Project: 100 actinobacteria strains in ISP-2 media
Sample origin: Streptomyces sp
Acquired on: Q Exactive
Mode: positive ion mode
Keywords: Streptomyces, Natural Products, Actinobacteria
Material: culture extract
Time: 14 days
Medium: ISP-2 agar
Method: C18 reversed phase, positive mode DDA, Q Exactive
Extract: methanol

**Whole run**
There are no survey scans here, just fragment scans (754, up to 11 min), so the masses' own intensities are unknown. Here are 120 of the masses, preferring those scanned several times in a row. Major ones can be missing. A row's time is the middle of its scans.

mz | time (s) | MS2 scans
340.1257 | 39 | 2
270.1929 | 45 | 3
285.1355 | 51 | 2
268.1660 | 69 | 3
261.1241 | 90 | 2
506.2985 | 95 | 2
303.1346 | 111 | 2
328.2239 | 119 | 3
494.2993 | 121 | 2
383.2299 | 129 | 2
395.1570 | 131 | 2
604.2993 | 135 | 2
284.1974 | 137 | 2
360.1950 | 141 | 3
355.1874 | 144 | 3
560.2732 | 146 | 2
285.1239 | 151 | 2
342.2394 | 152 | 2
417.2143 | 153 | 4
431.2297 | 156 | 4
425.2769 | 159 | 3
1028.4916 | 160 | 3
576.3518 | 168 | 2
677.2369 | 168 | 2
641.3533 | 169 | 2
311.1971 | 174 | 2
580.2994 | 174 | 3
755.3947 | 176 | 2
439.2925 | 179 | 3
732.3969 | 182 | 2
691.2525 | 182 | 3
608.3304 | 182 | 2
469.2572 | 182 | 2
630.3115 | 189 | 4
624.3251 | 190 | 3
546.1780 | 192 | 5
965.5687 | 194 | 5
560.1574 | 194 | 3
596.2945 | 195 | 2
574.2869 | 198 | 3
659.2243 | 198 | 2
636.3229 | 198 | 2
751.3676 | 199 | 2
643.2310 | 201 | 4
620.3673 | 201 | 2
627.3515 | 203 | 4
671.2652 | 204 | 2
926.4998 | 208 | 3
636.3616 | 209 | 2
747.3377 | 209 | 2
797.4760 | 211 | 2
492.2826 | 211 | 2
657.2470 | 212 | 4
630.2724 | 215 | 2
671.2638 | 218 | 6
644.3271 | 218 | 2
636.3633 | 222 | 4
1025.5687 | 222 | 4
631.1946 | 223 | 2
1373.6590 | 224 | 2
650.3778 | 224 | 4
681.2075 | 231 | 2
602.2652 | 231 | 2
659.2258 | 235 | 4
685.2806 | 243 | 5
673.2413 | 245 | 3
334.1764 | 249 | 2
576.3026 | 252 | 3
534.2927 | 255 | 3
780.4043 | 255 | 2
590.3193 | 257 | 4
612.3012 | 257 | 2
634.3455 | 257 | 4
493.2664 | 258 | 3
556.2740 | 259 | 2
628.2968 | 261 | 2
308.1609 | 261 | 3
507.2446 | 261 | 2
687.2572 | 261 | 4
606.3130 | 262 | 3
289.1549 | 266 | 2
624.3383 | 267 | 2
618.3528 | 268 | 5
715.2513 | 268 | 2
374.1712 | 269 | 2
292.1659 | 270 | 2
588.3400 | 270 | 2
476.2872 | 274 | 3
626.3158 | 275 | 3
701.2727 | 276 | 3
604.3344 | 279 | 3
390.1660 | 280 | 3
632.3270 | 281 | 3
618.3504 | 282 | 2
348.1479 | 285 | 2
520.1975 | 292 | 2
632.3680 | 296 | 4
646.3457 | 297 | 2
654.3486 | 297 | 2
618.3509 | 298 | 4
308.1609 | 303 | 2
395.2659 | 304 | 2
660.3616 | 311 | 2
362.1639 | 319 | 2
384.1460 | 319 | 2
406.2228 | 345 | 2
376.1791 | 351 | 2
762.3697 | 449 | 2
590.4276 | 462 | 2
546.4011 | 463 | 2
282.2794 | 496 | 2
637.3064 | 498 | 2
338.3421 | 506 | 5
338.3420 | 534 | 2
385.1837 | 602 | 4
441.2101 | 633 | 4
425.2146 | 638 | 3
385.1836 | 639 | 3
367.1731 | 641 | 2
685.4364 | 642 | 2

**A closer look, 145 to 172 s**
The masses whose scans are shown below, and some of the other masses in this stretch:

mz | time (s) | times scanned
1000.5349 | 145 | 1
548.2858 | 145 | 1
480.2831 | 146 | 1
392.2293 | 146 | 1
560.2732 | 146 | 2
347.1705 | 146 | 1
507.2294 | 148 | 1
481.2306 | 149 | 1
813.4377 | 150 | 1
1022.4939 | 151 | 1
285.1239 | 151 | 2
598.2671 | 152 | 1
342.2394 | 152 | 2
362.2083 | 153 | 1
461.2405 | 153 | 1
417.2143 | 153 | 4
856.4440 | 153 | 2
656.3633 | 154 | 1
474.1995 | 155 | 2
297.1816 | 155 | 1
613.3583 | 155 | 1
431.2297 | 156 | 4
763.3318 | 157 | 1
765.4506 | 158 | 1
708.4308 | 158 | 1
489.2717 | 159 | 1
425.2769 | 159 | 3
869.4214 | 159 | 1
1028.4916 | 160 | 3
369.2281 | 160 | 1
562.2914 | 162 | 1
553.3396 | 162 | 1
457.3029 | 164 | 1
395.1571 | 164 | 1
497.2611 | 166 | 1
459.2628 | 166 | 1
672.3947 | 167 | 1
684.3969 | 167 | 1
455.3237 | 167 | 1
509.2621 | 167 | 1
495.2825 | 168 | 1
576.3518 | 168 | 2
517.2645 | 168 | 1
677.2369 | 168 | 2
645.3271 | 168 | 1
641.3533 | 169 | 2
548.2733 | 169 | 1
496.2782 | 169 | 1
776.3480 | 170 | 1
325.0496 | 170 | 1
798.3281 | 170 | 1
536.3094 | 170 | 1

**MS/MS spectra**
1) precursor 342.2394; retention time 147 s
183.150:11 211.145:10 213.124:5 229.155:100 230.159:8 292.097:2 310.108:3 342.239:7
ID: diprotin A, CCC(C)C(N)C(=O)N1CCCC1C(=O)NC(C(=O)O)C(C)CC or a close isomer (C17H31N3O4, [M+H]+). Confidence 0.97. Class: Carboxylic acids and derivatives.
Structure candidates for C17H31N3O4 [M+H]+, most likely first:
0.19 diprotin A, CCC(C)C(N)C(=O)N1CCCC1C(=O)NC(C(=O)O)C(C)CC
0.07 Leu-Pro-Ile, CCC(C)C(NC(=O)C1CCCN1C(=O)C(N)CC(C)C)C(=O)O
0.06 Ile-Pro-Leu, CCC(C)C(N)C(=O)N1CCCC1C(=O)NC(CC(C)C)C(=O)O
0.05 Leu-Pro-Leu, CC(C)CC(N)C(=O)N1CCCC1C(=O)NC(CC(C)C)C(=O)O
0.63 none of these
Peak assignments:
183.150 C10H19N2O+ loss of C7H13NO3
211.145 C11H19N2O2+ loss of C6H13NO2
213.124 C10H17N2O3+ loss of C7H15NO
229.155 C11H21N2O3+ loss of C6H11NO
342.239 precursor

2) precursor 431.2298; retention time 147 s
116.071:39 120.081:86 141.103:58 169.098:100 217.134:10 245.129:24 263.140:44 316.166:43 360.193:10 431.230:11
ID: Ion C22H31N4O5+, likely [M+H]+ of C22H30N4O5; structure open. Confidence 0.99.
Structure candidates for C22H30N4O5 [M+H]+, most likely first:
0.22 CC(N)C(=O)N1CCCC1C(=O)NC(Cc1ccccc1)C(=O)N1CCCC1C(=O)O (in silico)
0.78 none of these
Peak assignments:
116.071 C5H10NO2+
120.081 C8H10N+
141.103 C7H13N2O+
169.098 C8H13N2O2+
217.134 C13H17N2O+
245.129 C14H17N2O2+ loss of C8H14N2O3
263.140 C14H19N2O3+ loss of C8H12N2O2
316.166 C17H22N3O3+ loss of C5H9NO2
360.193 C19H26N3O4+ loss of C3H5NO
431.230 precursor

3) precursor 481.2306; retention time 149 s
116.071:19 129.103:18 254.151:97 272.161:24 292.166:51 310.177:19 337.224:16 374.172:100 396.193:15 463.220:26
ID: Mass differences fit H2O to 463.220. Low-mass fragments fit 129.103 C6H13N2O+, 116.071 C5H10NO2+. Candidate ion formulas, none certain: C22H33N4O8+, score 0.13.

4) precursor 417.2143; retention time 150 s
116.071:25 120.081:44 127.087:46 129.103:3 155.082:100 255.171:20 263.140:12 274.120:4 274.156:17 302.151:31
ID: Ion C21H29N4O5+, likely [M+H]+ of C21H28N4O5; structure open. Confidence 1.00.
Structure candidates for C21H28N4O5 [M+H]+, most likely first:
0.16 NCC(=O)N1CCCC1C(=O)NC(Cc1ccccc1)C(=O)N1CCCC1C(=O)O (in silico)
0.84 none of these
Peak assignments:
116.071 C5H10NO2+
120.081 C8H10N+
127.087 C6H11N2O+
155.082 C7H11N2O2+
255.171 C13H23N2O3+ loss of C8H6N2O2
263.140 C14H19N2O3+ loss of C7H10N2O2
274.120 C14H16N3O3+ loss of C7H13NO2
274.156 C15H20N3O2+ loss of C6H9NO3
302.151 C16H20N3O3+ loss of C5H9NO2

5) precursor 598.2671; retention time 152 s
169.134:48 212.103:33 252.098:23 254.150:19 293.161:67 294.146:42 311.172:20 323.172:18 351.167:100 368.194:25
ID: Low-mass fragments fit 169.134 C9H17N2O+.

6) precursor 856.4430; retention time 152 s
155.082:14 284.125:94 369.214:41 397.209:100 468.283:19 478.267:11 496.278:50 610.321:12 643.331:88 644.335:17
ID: Ion C37H62N9O14+, likely [M+H]+ of C37H61N9O14; structure open. Confidence 0.84. Class: Carboxylic acids and derivatives.
Structure candidates for C37H61N9O14 [M+H]+, most likely first:
0.07 CCC(C)C(NC(=O)C(CCC(=O)O)NC(=O)CNC(=O)C1CCCN1C(=O)C(NC(=O)C(N)CC(N)=O)C(C)C)C(=O)NC(C(=O)NC(CCC(=O)O)C(=O)O)C(C)C (in silico)
0.04 CC(C)CC(NC(=O)C(CCC(=O)O)NC(=O)CNC(=O)C1CCCN1C(=O)C(NC(=O)C(N)CC(N)=O)C(C)C)C(=O)NC(C(=O)NC(CCC(=O)O)C(=O)O)C(C)C (in silico)
0.89 none of these
Peak assignments:
155.082 C7H11N2O2+

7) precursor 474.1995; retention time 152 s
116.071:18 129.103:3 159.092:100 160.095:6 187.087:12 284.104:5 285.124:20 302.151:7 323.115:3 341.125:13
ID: Ion C22H28N5O7+, likely [M+H]+ of C22H27N5O7; structure open. Confidence 1.00. Class: Carboxylic acids and derivatives.
Structure candidates for C22H27N5O7 [M+H]+, most likely first:
0.22 NCC(=O)NC(CC(=O)O)C(=O)NC(Cc1c[nH]c2ccccc12)C(=O)N1CCCC1C(=O)O (in silico)
0.78 none of these
Peak assignments:
116.071 C5H10NO2+
159.092 C10H11N2+
187.087 C11H11N2O+
284.104 C15H14N3O3+ loss of C7H14N2O4
285.124 C16H17N2O3+ loss of C6H11N3O4
302.151 C16H20N3O3+ loss of C6H8N2O4
341.125 C17H17N4O4+ loss of C5H11NO3

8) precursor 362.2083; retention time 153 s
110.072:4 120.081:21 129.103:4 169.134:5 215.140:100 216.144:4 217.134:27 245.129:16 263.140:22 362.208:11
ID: Ion C19H28N3O4+, likely [M+H]+ of C19H27N3O4; structure open. Confidence 0.92.
Structure candidates for C19H27N3O4 [M+H]+, most likely first:
0.49 Val-Pro-Phe, CC(C)C(N)C(=O)N1CCCC1C(=O)NC(Cc1ccccc1)C(=O)O
0.04 Val-Phe-Pro, CC(C)C(N)C(=O)NC(Cc1ccccc1)C(=O)N1CCCC1C(=O)O
0.04 Phe-Pro-Val, CC(C)C(NC(=O)C1CCCN1C(=O)C(N)Cc1ccccc1)C(=O)O
0.43 none of these
Peak assignments:
110.072 C5H8N3+
120.081 C8H10N+
169.134 C9H17N2O+ loss of C10H11NO3
215.140 C10H19N2O3+ loss of C9H9NO
217.134 C13H17N2O+ loss of C6H11NO3
245.129 C14H17N2O2+ loss of C5H11NO2
263.140 C14H19N2O3+ loss of C5H9NO
362.208 precursor

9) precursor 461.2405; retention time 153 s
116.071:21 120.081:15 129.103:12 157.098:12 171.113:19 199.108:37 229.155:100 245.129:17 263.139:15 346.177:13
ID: Ion C23H33N4O6+, likely [M+H]+ of C23H32N4O6; structure open. Confidence 0.92. Class: Polypeptides. This scan alone may not settle the call.
Peak assignments:
116.071 C5H10NO2+
120.081 C8H10N+
129.103 C6H13N2O+
157.098 C7H13N2O2+
171.113 C8H15N2O2+
199.108 C9H15N2O3+
229.155 C11H21N2O3+
245.129 C14H17N2O2+
263.139 C14H19N2O3+ loss of C9H14N2O3
346.177 C18H24N3O4+ loss of C5H9NO2

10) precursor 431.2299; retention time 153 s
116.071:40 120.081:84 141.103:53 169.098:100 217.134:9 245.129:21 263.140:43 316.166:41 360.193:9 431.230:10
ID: Ion C22H31N4O5+, likely [M+H]+ of C22H30N4O5; structure open. Confidence 0.99. Class: Polypeptides.
Structure candidates for C22H30N4O5 [M+H]+, most likely first:
0.22 CC(N)C(=O)N1CCCC1C(=O)NC(Cc1ccccc1)C(=O)N1CCCC1C(=O)O (in silico)
0.78 none of these
Peak assignments:
116.071 C5H10NO2+
120.081 C8H10N+
141.103 C7H13N2O+
169.098 C8H13N2O2+
217.134 C13H17N2O+
245.129 C14H17N2O2+ loss of C8H14N2O3
263.140 C14H19N2O3+ loss of C8H12N2O2
316.166 C17H22N3O3+ loss of C5H9NO2
360.193 C19H26N3O4+ loss of C3H5NO
431.230 precursor

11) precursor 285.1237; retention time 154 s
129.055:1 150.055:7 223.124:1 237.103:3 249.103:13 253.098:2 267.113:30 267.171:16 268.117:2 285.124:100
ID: Ion C16H17N2O3+, likely [M+H]+ of C16H16N2O3; structure open. Confidence 0.82.
Peak assignments:
129.055 C6H9O3+ loss of C10H8N2
150.055 C8H8NO2+ loss of C8H9NO
223.124 C15H15N2+ loss of CH2O3
237.103 C15H13N2O+ loss of CH4O2
249.103 C16H13N2O+ loss of 2 H2O
253.098 C15H13N2O2+ loss of CH4O
267.113 C16H15N2O2+ loss of H2O
285.124 precursor

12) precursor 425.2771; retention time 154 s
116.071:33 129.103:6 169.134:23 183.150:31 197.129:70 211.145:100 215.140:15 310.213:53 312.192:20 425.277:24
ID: Ion C21H37N4O5+, likely [M+H]+ of C21H36N4O5; structure open. Confidence 0.99.
Structure candidates for C21H36N4O5 [M+H]+, most likely first:
0.14 CC(C)CC(N)C(=O)N1CCCC1C(=O)NC(C(=O)N1CCCC1C(=O)O)C(C)C (in silico)
0.04 CCC(C)C(N)C(=O)N1CCCC1C(=O)NC(C(=O)N1CCCC1C(=O)O)C(C)C (in silico)
0.82 none of these
Peak assignments:
116.071 C5H10NO2+
129.103 C6H13N2O+
169.134 C9H17N2O+
183.150 C10H19N2O+
197.129 C10H17N2O2+
211.145 C11H19N2O2+
215.140 C10H19N2O3+
310.213 C16H28N3O3+ loss of C5H9NO2
312.192 C15H26N3O4+ loss of C6H11NO
425.277 precursor

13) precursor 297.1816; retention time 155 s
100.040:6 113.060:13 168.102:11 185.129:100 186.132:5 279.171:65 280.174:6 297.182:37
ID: Ion C15H25N2O4+, likely [M+H]+ of C15H24N2O4; structure open. Confidence 0.85.
Peak assignments:
100.040 C4H6NO2+ loss of C11H19NO2
113.060 C6H9O2+ loss of C9H16N2O2
168.102 C9H14NO2+ loss of C6H11NO2
185.129 C9H17N2O2+ loss of C6H8O2
279.171 C15H23N2O3+ loss of H2O
297.182 precursor

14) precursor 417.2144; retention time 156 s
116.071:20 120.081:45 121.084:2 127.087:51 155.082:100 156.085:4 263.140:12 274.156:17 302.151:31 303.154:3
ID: Ion C21H29N4O5+, likely [M+H]+ of C21H28N4O5; structure open. Confidence 0.98.
Structure candidates for C21H28N4O5 [M+H]+, most likely first:
0.21 NCC(=O)N1CCCC1C(=O)NC(Cc1ccccc1)C(=O)N1CCCC1C(=O)O (in silico)
0.79 none of these
Peak assignments:
116.071 C5H10NO2+
120.081 C8H10N+
127.087 C6H11N2O+
155.082 C7H11N2O2+
263.140 C14H19N2O3+ loss of C7H10N2O2
274.156 C15H20N3O2+ loss of C6H9NO3
302.151 C16H20N3O3+ loss of C5H9NO2

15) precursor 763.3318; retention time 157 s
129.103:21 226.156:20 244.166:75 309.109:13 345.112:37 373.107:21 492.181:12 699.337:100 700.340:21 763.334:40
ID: Tentative composition C35H51N6O11S+. Confidence 0.59.
Peak assignments:
129.103 C6H13N2O+
226.156 C11H20N3O2+
244.166 C11H22N3O3+
492.181 C23H30N3O7S+
763.334 precursor

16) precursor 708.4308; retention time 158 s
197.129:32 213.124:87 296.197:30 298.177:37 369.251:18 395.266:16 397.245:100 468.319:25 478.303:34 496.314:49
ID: [M+H]+ of C34H57N7O9; probably CC(C)C(NC(=O)C(NC(=O)C1CCCN1C(=O)C(N)C(C)O)C(C)C)C(=O)NC(C(=O)N1CCCC1C(=O)N1CCCC1C(=O)O)C(C)C or a near isomer. Confidence 0.80. Class: Polypeptides.
Peak assignments:
197.129 C10H17N2O2+
213.124 C10H17N2O3+
296.197 C15H26N3O3+
369.251 C18H33N4O4+
496.314 C24H42N5O6+

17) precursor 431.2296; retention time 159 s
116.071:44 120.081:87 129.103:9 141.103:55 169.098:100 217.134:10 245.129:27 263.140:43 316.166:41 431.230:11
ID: Ion C22H31N4O5+, likely [M+H]+ of C22H30N4O5; structure open. Confidence 0.98. Class: Polypeptides.
Structure candidates for C22H30N4O5 [M+H]+, most likely first:
0.22 CC(N)C(=O)N1CCCC1C(=O)NC(Cc1ccccc1)C(=O)N1CCCC1C(=O)O (in silico)
0.78 none of these
Peak assignments:
116.071 C5H10NO2+
120.081 C8H10N+
129.103 C6H13N2O+
141.103 C7H13N2O+
169.098 C8H13N2O2+
217.134 C13H17N2O+
245.129 C14H17N2O2+ loss of C8H14N2O3
263.140 C14H19N2O3+ loss of C8H12N2O2
316.166 C17H22N3O3+ loss of C5H9NO2
431.230 precursor

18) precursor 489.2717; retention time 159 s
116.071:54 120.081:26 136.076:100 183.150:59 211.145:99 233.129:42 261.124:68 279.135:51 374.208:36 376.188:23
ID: [M+H]+ of C25H36N4O6; a weak lead is CC(C)CC(N)C(=O)N1CCCC1C(=O)NC(Cc1ccc(O)cc1)C(=O)N1CCCC1C(=O)O or something close to it. Confidence 0.52. Class: Polypeptides.
Structure candidates for C25H36N4O6 [M+H]+, most likely first:
0.34 CC(C)CC(N)C(=O)N1CCCC1C(=O)NC(Cc1ccc(O)cc1)C(=O)N1CCCC1C(=O)O
0.06 CCC(C)C(N)C(=O)N1CCCC1C(=O)NC(Cc1ccc(O)cc1)C(=O)N1CCCC1C(=O)O (in silico)
0.60 none of these
Peak assignments:
116.071 C5H10NO2+
120.081 C8H10N+
136.076 C8H10NO+
183.150 C10H19N2O+
211.145 C11H19N2O2+
233.129 C13H17N2O2+
261.124 C14H17N2O3+
279.135 C14H19N2O4+
374.208 C20H28N3O4+ loss of C5H9NO2
376.188 C19H26N3O5+ loss of C6H11NO

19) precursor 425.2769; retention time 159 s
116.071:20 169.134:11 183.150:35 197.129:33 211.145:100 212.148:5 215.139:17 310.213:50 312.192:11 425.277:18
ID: Ion C21H37N4O5+, likely [M+H]+ of C21H36N4O5; structure open. Confidence 0.99.
Structure candidates for C21H36N4O5 [M+H]+, most likely first:
0.14 CC(C)CC(N)C(=O)N1CCCC1C(=O)NC(C(=O)N1CCCC1C(=O)O)C(C)C (in silico)
0.04 CCC(C)C(N)C(=O)N1CCCC1C(=O)NC(C(=O)N1CCCC1C(=O)O)C(C)C (in silico)
0.82 none of these
Peak assignments:
116.071 C5H10NO2+
169.134 C9H17N2O+
183.150 C10H19N2O+
197.129 C10H17N2O2+
211.145 C11H19N2O2+
215.139 C10H19N2O3+
310.213 C16H28N3O3+ loss of C5H9NO2
312.192 C15H26N3O4+ loss of C6H11NO
425.277 precursor

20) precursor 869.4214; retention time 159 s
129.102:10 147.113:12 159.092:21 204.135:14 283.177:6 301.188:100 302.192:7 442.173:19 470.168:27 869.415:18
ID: Tentative composition C40H57N10O12+. Confidence 0.68.
Structure candidates for C40H56N10O12 [M+H]+, most likely first:
0.13 CC(C)C(NC(=O)C(Cc1c[nH]c2ccccc12)NC(=O)CNC(=O)C(CC(=O)O)NC(=O)C1CCC(=O)N1)C(=O)N1CCCC1C(=O)NCC(=O)NC(CCCCN)C(=O)O (in silico)
0.87 none of these
Peak assignments:
129.102 C6H13N2O+
147.113 C6H15N2O2+
159.092 C10H11N2+
204.135 C8H18N3O3+
869.415 precursor

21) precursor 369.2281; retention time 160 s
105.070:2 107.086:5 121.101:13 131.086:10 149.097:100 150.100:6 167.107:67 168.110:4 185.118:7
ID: Composition C20H33O6+; not identified further. Confidence 0.99.
Peak assignments:
107.086 C8H11+
121.101 C9H13+
131.086 C10H11+
149.097 C10H13O+
167.107 C10H15O2+
185.118 C10H17O3+ loss of C10H16O3

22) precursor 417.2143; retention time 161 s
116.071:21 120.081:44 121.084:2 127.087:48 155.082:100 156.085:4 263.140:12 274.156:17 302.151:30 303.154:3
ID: Ion C21H29N4O5+, likely [M+H]+ of C21H28N4O5; structure open. Confidence 0.98. Class: Polypeptides.
Structure candidates for C21H28N4O5 [M+H]+, most likely first:
0.21 NCC(=O)N1CCCC1C(=O)NC(Cc1ccccc1)C(=O)N1CCCC1C(=O)O (in silico)
0.79 none of these
Peak assignments:
116.071 C5H10NO2+
120.081 C8H10N+
127.087 C6H11N2O+
155.082 C7H11N2O2+
263.140 C14H19N2O3+ loss of C7H10N2O2
274.156 C15H20N3O2+ loss of C6H9NO3
302.151 C16H20N3O3+ loss of C5H9NO2

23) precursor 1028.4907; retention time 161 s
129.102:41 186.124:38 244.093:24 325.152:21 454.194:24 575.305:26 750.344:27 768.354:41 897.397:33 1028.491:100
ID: Low-mass fragments fit 129.102 C6H13N2O+.

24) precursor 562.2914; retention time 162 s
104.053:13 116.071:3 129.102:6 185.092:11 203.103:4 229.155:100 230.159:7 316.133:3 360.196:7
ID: Ion C24H44N5O8S+, likely [M+H]+ of C24H43N5O8S; structure open. Confidence 0.90.
Peak assignments:
104.053 C4H10NS+
129.102 C6H13N2O+
185.092 C8H13N2O3+
203.103 C8H15N2O4+
229.155 C11H21N2O3+
360.196 C16H30N3O4S+

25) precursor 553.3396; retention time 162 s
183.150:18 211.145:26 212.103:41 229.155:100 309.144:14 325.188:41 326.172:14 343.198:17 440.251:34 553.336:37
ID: Unassigned.

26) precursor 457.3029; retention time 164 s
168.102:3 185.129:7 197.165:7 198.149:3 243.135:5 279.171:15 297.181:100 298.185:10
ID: Tentative composition C22H41N4O6+. Another ion of the same compound would help confirm this. Confidence 0.74.
Peak assignments:
185.129 C9H17N2O2+
197.165 C11H21N2O+
243.135 C11H19N2O4+
279.171 C15H23N2O3+ loss of C7H18N2O3
297.181 C15H25N2O4+ loss of C7H16N2O2

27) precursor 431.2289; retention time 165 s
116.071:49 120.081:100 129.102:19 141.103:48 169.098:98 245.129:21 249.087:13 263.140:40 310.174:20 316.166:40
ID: Ion C22H31N4O5+, likely [M+H]+ of C22H30N4O5; structure open. Confidence 0.98. Class: Polypeptides.
Structure candidates for C22H30N4O5 [M+H]+, most likely first:
0.22 CC(N)C(=O)N1CCCC1C(=O)NC(Cc1ccccc1)C(=O)N1CCCC1C(=O)O (in silico)
0.78 none of these
Peak assignments:
116.071 C5H10NO2+
120.081 C8H10N+
129.102 C6H13N2O+
141.103 C7H13N2O+
169.098 C8H13N2O2+
245.129 C14H17N2O2+ loss of C8H14N2O3
249.087 C12H13N2O4+ loss of C10H18N2O
263.140 C14H19N2O3+ loss of C8H12N2O2
310.174 C15H24N3O4+ loss of C7H7NO
316.166 C17H22N3O3+ loss of C5H9NO2

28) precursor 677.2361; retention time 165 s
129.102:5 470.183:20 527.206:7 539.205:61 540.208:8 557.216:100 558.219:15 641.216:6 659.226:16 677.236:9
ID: Mass differences fit H2O to 659.226. Low-mass fragments fit 129.102 C6H13N2O+. Candidate ion formulas, none certain: C35H37N2O12+, score 0.11.

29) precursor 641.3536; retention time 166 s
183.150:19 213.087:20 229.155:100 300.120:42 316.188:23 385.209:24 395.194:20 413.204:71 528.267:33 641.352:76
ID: Ion C29H49N6O10+, likely [M+H]+ of C29H48N6O10; structure open. Confidence 0.94.
Peak assignments:
183.150 C10H19N2O+
229.155 C11H21N2O3+
300.120 C12H18N3O6+
316.188 C14H26N3O5+
385.209 C17H29N4O6+
395.194 C18H27N4O6+
413.204 C18H29N4O7+
528.267 C23H38N5O9+ loss of C6H11NO
641.352 precursor

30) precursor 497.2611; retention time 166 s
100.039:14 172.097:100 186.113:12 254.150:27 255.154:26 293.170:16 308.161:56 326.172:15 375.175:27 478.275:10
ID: Low-mass fragments fit 172.097 C8H14NO3+, 100.039 C4H6NO2+. Candidate ion formulas, none certain: C23H37N4O8+, score 0.09.

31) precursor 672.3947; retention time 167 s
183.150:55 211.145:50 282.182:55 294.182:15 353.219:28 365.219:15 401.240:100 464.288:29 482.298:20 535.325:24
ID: Ion C30H54N7O10+, likely [M+H]+ of C30H53N7O10; structure open. Confidence 0.98. Class: Polypeptides.
Peak assignments:
183.150 C10H19N2O+
211.145 C11H19N2O2+
282.182 C14H24N3O3+
294.182 C15H24N3O3+
353.219 C17H29N4O4+

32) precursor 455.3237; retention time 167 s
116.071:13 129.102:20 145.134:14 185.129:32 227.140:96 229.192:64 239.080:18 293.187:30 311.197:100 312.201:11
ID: Low-mass fragments fit 145.134 C7H17N2O+, 129.102 C6H13N2O+, 116.071 C5H10NO2+. Candidate ion formulas, none certain: C23H43N4O5+, score 0.32; C21H48N2O6P+, score 0.26.

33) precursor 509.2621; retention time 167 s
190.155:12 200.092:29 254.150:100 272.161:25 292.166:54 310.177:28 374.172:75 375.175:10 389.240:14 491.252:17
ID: Tentative composition C24H37N4O8+. This scan alone may not settle the call. Confidence 0.65.
Peak assignments:
190.155 C8H20N3O2+
200.092 C9H14NO4+
254.150 C12H20N3O3+
272.161 C12H22N3O4+
292.166 C15H22N3O3+
310.177 C15H24N3O4+ loss of C9H13NO4
374.172 C19H24N3O5+ loss of C5H13NO3
389.240 C17H33N4O6+ loss of C7H4O2
491.252 C24H35N4O7+ loss of H2O

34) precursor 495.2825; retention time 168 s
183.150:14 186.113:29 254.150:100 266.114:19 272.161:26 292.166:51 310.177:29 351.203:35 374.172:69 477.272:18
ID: Ion C24H39N4O7+, likely [M+H]+ of C24H38N4O7; structure open. This scan alone may not settle the call. Confidence 0.71.
Peak assignments:
183.150 C10H19N2O+
186.113 C9H16NO3+
254.150 C12H20N3O3+
266.114 C12H16N3O4+
272.161 C12H22N3O4+
292.166 C15H22N3O3+
310.177 C15H24N3O4+ loss of C9H15NO3
351.203 C17H27N4O4+ loss of C7H12O3
374.172 C21H26O6+•
477.272 C24H37N4O6+ loss of H2O

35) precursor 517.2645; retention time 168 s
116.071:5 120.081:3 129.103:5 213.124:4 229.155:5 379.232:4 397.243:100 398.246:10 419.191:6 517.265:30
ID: Appears at about the same time as scan 34, and the two masses fit one molecule, C24H38N4O7, as [M+H]+ there and [M+Na]+ here. So this ion is probably C24H38N4NaO7+.
Peak assignments:
116.071 C5H10NO2+
129.103 C6H13N2O+
517.265 precursor

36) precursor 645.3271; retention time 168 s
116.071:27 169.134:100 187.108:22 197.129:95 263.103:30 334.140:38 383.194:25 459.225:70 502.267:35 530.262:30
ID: Tentative composition C28H49N6O9S+. This scan alone may not settle the call. Confidence 0.71.
Structure candidates for C28H48N6O9S [M+H]+, most likely first:
0.22 CCC(C)C(NC(=O)C(CCSC)NC(=O)C1CCCN1C(=O)C(N)CCC(=O)O)C(=O)NCC(=O)NC(C(=O)O)C(C)C
0.04 CSCCC(NC(=O)C1CCCN1C(=O)C(N)CCC(=O)O)C(=O)NC(CC(C)C)C(=O)NCC(=O)NC(C(=O)O)C(C)C (in silico)
0.74 none of these
Peak assignments:
116.071 C5H10NO2+
169.134 C9H17N2O+
187.108 C8H15N2O3+
197.129 C10H17N2O2+
383.194 C17H27N4O6+

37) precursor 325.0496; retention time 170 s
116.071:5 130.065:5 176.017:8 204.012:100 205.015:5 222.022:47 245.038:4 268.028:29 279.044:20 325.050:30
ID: Ion C13H13N2O6S+, likely [M+H]+ of C13H12N2O6S; structure open. Confidence 0.96. Class: Carboxylic acids and derivatives.
Peak assignments:
130.065 C9H8N+ loss of C4H5NO6S
176.017 C9H6NOS+ loss of C4H7NO5
204.012 C10H6NO2S+ loss of C3H7NO4
222.022 C10H8NO3S+ loss of C3H5NO3
268.028 C11H10NO5S+ loss of C2H3NO
279.044 C12H11N2O4S+ loss of CH2O2
325.050 precursor

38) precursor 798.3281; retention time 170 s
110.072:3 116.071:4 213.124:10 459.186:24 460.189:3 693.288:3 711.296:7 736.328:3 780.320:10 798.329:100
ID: Ion C35H49N7NaO13+, likely [M+Na]+ of C35H49N7O13; structure open. Confidence 0.89. Class: Polypeptides. Another ion of the same compound would help confirm this.
Peak assignments:
110.072 C5H8N3+
116.071 C5H10NO2+
736.328 C34H47N7NaO10+ loss of CH2O3
780.320 C35H47N7NaO12+ loss of H2O
798.329 precursor

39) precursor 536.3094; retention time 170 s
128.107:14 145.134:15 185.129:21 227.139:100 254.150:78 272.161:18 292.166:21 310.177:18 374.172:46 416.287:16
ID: Low-mass fragments fit 145.134 C7H17N2O+, 128.107 C7H14NO+. Candidate ion formulas, none certain: C26H42N5O7+, score 0.08.

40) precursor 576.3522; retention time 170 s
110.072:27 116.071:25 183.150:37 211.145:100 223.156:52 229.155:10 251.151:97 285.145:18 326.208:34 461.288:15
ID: Ion C28H46N7O6+, likely [M+H]+ of C28H45N7O6; structure open. Confidence 0.95. Class: Polypeptides.
Peak assignments:
110.072 C5H8N3+
116.071 C5H10NO2+
183.150 C10H19N2O+
211.145 C11H19N2O2+
223.156 C11H19N4O+
229.155 C11H21N2O3+
251.151 C12H19N4O2+

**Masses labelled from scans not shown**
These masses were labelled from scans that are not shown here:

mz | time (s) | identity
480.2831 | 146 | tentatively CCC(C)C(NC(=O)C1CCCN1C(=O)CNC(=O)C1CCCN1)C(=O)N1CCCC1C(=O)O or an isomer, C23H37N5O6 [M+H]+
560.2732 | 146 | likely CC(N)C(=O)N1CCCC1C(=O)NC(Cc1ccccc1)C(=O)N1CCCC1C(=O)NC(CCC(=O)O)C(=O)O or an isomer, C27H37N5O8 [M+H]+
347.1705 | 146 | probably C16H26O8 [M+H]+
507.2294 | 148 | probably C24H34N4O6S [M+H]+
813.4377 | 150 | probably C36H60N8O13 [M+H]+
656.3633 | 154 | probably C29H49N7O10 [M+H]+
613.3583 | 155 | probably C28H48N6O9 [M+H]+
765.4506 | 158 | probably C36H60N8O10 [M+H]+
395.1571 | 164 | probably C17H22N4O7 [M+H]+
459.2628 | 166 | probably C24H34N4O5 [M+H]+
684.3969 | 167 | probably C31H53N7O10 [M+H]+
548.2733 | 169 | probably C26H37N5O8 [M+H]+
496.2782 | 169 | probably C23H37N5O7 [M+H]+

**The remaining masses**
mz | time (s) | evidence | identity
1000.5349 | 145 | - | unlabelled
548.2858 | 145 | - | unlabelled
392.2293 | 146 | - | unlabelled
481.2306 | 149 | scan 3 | unlabelled
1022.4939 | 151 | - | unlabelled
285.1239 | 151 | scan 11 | probably C16H16N2O3 [M+H]+
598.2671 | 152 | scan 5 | unlabelled
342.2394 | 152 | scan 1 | diprotin A or an isomer, C17H31N3O4 [M+H]+
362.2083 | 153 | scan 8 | probably C19H27N3O4 [M+H]+
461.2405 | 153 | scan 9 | probably C23H32N4O6 [M+H]+
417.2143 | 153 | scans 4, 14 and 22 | probably C21H28N4O5 [M+H]+
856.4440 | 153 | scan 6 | probably C37H61N9O14 [M+H]+
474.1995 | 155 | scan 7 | probably C22H27N5O7 [M+H]+
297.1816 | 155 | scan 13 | probably C15H24N2O4 [M+H]+
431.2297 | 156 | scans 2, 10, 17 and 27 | probably C22H30N4O5 [M+H]+
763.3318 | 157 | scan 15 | tentatively C35H51N6O11S+
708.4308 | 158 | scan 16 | likely CC(C)C(NC(=O)C(NC(=O)C1CCCN1C(=O)C(N)C(C)O)C(C)C)C(=O)NC(C(=O)N1CCCC1C(=O)N1CCCC1C(=O)O)C(C)C or an isomer, C34H57N7O9 [M+H]+
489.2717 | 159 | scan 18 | tentatively CC(C)CC(N)C(=O)N1CCCC1C(=O)NC(Cc1ccc(O)cc1)C(=O)N1CCCC1C(=O)O or an isomer, C25H36N4O6 [M+H]+
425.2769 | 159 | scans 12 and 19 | probably C21H36N4O5 [M+H]+
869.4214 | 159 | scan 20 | tentatively C40H57N10O12+
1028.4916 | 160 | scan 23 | unlabelled
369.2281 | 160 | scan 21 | C20H33O6+
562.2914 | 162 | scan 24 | probably C24H43N5O8S [M+H]+
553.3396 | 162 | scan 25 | unlabelled
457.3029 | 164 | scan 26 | tentatively C22H41N4O6+
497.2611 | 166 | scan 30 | unlabelled
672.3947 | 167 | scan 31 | probably C30H53N7O10 [M+H]+
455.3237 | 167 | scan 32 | unlabelled
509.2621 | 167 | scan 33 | tentatively C24H37N4O8+
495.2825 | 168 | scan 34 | probably C24H38N4O7 [M+H]+
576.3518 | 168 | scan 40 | probably C28H45N7O6 [M+H]+
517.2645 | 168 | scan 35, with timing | probably [M+Na]+ of the molecule that gives 495.2825 (C24H38N4O7)
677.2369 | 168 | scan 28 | unlabelled
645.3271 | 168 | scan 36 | tentatively C28H49N6O9S+
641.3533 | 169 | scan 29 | probably C29H48N6O10 [M+H]+
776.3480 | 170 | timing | probably [M+H]+ of the molecule that gives 798.3281 (C35H49N7O13)
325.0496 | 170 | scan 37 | probably C13H12N2O6S [M+H]+
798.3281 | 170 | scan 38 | probably C35H49N7O13 [M+Na]+
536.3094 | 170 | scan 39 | unlabelled

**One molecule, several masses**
- At 168 s, 2 masses probably come from one molecule, C24H38N4O7: 495.2825 [M+H]+ and 517.2645 [M+Na]+.
- At 170 s, 2 masses probably come from one molecule, C35H49N7O13: 798.3281 [M+Na]+ and 776.3480 [M+H]+.